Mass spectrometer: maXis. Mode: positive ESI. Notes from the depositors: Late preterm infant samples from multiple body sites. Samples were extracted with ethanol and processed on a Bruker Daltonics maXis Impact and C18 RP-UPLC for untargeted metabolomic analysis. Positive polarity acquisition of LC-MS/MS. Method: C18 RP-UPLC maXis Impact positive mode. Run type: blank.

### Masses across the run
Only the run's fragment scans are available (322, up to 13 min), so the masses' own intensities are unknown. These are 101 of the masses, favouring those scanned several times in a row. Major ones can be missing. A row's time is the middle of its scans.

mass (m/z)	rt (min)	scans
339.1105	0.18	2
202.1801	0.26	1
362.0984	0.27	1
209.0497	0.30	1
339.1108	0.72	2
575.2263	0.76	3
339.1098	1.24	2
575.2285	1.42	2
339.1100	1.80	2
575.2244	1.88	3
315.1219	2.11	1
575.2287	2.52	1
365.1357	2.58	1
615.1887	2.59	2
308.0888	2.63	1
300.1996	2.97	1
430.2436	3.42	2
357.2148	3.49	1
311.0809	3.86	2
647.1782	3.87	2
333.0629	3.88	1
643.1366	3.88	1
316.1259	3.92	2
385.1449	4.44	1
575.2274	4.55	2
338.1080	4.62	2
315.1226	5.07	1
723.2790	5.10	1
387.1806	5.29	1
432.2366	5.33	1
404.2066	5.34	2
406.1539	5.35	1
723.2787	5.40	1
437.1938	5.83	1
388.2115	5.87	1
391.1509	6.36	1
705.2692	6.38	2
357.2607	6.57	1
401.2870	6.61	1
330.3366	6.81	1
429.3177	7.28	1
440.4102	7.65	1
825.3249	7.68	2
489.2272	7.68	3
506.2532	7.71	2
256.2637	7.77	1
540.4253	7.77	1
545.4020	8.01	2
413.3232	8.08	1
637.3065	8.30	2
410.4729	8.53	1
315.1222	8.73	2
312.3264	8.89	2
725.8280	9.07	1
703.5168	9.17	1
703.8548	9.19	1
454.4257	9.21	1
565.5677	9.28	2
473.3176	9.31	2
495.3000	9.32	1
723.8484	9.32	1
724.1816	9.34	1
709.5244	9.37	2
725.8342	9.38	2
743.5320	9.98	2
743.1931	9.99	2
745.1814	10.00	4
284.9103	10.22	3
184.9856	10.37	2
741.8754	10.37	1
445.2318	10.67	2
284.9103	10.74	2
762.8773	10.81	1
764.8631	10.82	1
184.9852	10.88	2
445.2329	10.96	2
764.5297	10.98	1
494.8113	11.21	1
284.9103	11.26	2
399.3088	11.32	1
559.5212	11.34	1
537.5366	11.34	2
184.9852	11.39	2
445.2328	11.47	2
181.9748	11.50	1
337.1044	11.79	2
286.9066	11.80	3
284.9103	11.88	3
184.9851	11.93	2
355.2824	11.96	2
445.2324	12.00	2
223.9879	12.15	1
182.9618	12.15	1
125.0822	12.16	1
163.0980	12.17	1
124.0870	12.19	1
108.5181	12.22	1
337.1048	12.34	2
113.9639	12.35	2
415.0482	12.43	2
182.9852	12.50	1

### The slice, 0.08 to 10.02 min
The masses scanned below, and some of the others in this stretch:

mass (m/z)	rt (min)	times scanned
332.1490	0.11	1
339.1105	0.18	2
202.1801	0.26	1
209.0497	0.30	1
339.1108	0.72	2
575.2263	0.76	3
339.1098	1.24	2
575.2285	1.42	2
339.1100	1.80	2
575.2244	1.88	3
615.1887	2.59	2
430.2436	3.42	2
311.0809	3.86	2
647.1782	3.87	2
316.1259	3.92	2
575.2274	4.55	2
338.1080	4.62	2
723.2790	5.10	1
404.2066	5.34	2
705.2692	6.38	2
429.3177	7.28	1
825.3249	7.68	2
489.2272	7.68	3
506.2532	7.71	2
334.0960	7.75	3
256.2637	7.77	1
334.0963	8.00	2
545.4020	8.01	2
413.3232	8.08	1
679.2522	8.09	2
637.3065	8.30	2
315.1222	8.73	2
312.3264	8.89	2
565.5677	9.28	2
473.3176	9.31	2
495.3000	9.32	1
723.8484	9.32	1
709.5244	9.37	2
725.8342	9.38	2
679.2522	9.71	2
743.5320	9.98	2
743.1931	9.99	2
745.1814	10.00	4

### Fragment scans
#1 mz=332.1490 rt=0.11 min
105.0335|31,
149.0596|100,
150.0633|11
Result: Diethylene glycol dibenzoate, O=C(OCCOCCOC(=O)c1ccccc1)c1ccccc1; C18H18O5, [M+NH4]+. No standard was run. Likely class: Benzene and substituted derivatives.
Ranked candidates for C18H18O5 [M+NH4]+:
Diethylene glycol dibenzoate, O=C(OCCOCCOC(=O)c1ccccc1)c1ccccc1: 0.97
something else: 0.03
Peaks:
105.0335: C7H5O+ benzoyl
149.0596: C9H9O2+

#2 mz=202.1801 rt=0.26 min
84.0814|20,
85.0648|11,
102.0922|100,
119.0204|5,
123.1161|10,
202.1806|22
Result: Level 2: 4-Hydroxy-1-(2-hydroxyethyl)-2,2,6,6-tetramethylpiperidine | C11H23NO2 | [M+H]+ | CC1(C)CC(O)CC(C)(C)N1CCO.
Peaks:
84.0814: C5H10N+ tetrahydropyridinium (piperidine type)
85.0648: C5H9O+
102.0922: C5H12NO+
123.1161: C9H15+
202.1806: C11H24NO2+ (precursor)

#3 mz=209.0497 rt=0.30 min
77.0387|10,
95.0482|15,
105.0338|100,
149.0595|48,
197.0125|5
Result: Ion C8H9N4OS+; neutral C8H8N4OS, RDBE 7; structure open.
Peaks:
77.0387: C6H5+

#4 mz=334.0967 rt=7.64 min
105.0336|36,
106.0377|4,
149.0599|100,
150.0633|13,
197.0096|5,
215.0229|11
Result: Unknown.

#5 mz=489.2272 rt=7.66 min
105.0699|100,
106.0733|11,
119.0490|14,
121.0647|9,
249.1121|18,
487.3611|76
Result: Ion formula probably C30H33O6+. Another ion of the same compound would help confirm this.
Peaks:
105.0699: C8H9+
119.0490: C8H7O+
121.0647: C8H9O+
249.1121: C14H17O4+

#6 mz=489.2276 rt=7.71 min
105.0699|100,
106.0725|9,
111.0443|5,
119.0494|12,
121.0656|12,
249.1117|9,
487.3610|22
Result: Ion formula probably C30H33O6+. Another ion of the same compound would help confirm this.
Peaks:
105.0699: C8H9+
111.0443: C6H7O2+
119.0494: C8H7O+
121.0656: C8H9O+
249.1117: C14H17O4+

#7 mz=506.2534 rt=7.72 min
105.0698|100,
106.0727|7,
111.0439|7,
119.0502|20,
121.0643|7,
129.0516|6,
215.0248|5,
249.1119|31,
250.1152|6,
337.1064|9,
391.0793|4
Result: Tentatively Cc1ccc(C2OCC(C3OC(c4ccc(C)cc4)OC4COC(c5ccc(C)cc5)OC43)O2)cc1 or a related isomer (C30H32O6, [M+NH4]+).
Ranked candidates for C30H32O6 [M+NH4]+:
Cc1ccc(C2OCC(C3OC(c4ccc(C)cc4)OC4COC(c5ccc(C)cc5)OC43)O2)cc1: 0.19
something else: 0.81
Peaks:
105.0698: C8H9+
111.0439: C6H7O2+
119.0502: C8H7O+
121.0643: C8H9O+
249.1119: C14H17O4+
337.1064: C20H17O5+

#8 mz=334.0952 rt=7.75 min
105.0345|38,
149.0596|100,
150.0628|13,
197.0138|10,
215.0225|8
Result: Ranked ion formulas (unconfirmed): C15H17N3O4P+ 0.10.

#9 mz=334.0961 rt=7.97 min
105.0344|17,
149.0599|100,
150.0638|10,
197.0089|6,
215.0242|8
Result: No annotation.

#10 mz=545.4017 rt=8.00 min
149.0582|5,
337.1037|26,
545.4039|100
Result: Ion formula probably C28H58NaO8+. Another ion of the same compound would help confirm this.

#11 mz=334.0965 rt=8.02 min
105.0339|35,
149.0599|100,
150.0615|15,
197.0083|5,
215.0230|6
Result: No annotation.

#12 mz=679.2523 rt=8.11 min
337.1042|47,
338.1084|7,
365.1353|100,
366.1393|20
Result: Ranked ion formulas (unconfirmed): C40H39O10+ 0.18.

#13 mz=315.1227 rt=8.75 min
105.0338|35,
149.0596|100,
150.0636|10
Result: [M+H]+ of C18H18O5; probably Diethylene glycol dibenzoate, O=C(OCCOCCOC(=O)c1ccccc1)c1ccccc1 or a near isomer.
Ranked candidates for C18H18O5 [M+H]+:
Diethylene glycol dibenzoate, O=C(OCCOCCOC(=O)c1ccccc1)c1ccccc1: 0.42
something else: 0.58
Peaks:
105.0338: C7H5O+
149.0596: C9H9O2+

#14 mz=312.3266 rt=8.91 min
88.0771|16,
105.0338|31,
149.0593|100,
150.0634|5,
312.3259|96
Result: Composition C20H42NO+; not identified further. This scan alone may not settle the call.

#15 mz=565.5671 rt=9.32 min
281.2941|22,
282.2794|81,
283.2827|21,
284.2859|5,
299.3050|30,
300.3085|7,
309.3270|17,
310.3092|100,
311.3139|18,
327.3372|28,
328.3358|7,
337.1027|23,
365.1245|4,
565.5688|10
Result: [M+H]+ of C36H72N2O2; probably N-[2-(hexadecanoylamino)ethyl]octadecanamide, CCCCCCCCCCCCCCCCCC(=O)NCCNC(=O)CCCCCCCCCCCCCCC or a near isomer. Likely class: Fatty Acyls.
Peaks:
281.2941: C18H37N2+
282.2794: C18H36NO+
299.3050: C18H39N2O+
309.3270: C20H41N2+
310.3092: C20H40NO+
327.3372: C20H43N2O+
565.5688: C36H73N2O2+ (precursor)

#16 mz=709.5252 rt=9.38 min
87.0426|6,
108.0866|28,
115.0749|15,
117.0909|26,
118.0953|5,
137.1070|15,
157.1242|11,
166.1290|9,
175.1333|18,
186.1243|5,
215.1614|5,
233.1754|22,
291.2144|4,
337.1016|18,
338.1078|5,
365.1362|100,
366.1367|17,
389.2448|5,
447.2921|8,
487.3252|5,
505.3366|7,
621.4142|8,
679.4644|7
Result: By mass alone: 157.1242 C9H17O2+, 87.0426 C4H7O2+.

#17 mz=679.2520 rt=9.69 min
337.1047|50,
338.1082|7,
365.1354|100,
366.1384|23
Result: Ranked ion formulas (unconfirmed): C40H39O10+ 0.14.

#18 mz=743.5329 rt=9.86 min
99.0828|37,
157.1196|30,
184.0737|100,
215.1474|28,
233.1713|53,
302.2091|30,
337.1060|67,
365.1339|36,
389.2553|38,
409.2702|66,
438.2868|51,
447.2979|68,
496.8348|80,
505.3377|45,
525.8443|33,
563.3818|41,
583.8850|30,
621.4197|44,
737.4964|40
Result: Tentatively the lipid PC 32:4 (C40H72NO8P, [M+NH4]+).
Peaks:
184.0737: C5H15NO4P+
505.3377: C25H50N2O6P+
563.3818: C28H56N2O7P+
621.4197: C31H62N2O8P+

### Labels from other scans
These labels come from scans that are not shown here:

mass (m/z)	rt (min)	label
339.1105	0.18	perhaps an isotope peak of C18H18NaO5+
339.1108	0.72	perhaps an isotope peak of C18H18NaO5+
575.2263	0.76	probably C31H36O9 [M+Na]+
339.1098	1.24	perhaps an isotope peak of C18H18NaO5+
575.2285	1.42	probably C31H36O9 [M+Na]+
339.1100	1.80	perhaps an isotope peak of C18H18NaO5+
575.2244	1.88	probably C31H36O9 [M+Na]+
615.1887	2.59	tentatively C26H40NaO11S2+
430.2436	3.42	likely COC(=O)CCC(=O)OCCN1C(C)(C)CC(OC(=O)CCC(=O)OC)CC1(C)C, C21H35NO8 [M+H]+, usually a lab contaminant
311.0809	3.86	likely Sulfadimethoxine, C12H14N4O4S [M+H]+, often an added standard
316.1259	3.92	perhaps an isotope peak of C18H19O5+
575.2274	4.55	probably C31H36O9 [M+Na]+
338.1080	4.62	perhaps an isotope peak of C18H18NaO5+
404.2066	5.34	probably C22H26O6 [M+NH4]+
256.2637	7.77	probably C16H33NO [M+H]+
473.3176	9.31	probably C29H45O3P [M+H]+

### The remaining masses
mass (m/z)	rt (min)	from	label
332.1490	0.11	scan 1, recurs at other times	Diethylene glycol dibenzoate, C18H18O5 [M+NH4]+, usually a lab contaminant (perhaps background, or a peak's tail)
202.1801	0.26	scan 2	putatively 4-Hydroxy-1-(2-hydroxyethyl)-2,2,6,6-tetramethylpiperidine, C11H23NO2 [M+H]+, usually a lab contaminant
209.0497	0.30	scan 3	C8H9N4OS+
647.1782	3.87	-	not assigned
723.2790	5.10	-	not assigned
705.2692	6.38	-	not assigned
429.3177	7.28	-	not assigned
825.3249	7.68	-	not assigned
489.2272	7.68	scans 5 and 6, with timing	probably [M+H]+ of the molecule that gives 506.2532 (C30H32O6), usually a lab contaminant
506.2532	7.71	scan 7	tentatively Cc1ccc(C2OCC(C3OC(c4ccc(C)cc4)OC4COC(c5ccc(C)cc5)OC43)O2)cc1 or an isomer, C30H32O6 [M+NH4]+, usually a lab contaminant
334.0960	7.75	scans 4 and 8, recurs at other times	not assigned (perhaps background, or a peak's tail)
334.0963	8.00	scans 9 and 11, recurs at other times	not assigned (perhaps background, or a peak's tail)
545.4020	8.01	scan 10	tentatively C28H58NaO8+
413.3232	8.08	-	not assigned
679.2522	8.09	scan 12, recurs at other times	not assigned (perhaps background, or a peak's tail)
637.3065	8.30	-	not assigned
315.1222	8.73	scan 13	likely Diethylene glycol dibenzoate or an isomer, C18H18O5 [M+H]+, usually a lab contaminant
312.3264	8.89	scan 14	probably C20H42NO+
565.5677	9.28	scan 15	likely N-[2-(hexadecanoylamino)ethyl]octadecanamide or an isomer, C36H72N2O2 [M+H]+, usually a lab contaminant
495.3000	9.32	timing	probably [M+Na]+ of the molecule that gives 473.3176 (C29H45O3P)
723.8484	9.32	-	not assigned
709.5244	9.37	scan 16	not assigned
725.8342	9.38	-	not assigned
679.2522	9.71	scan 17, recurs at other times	not assigned (perhaps background, or a peak's tail)
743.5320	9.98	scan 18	tentatively PC 32:4, C40H72NO8P [M+NH4]+
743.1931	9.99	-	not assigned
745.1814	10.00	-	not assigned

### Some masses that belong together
- At 7.71 min, 2 masses probably come from one molecule, tentatively Cc1ccc(C2OCC(C3OC(c4ccc(C)cc4)OC4COC(c5ccc(C)cc5)OC43)O2)cc1 or an isomer (C30H32O6), usually a lab contaminant: 506.2532 [M+NH4]+ and 489.2272 [M+H]+.
- At 9.31 min, 2 masses probably come from one molecule, C29H45O3P: 473.3176 [M+H]+ and 495.3000 [M+Na]+.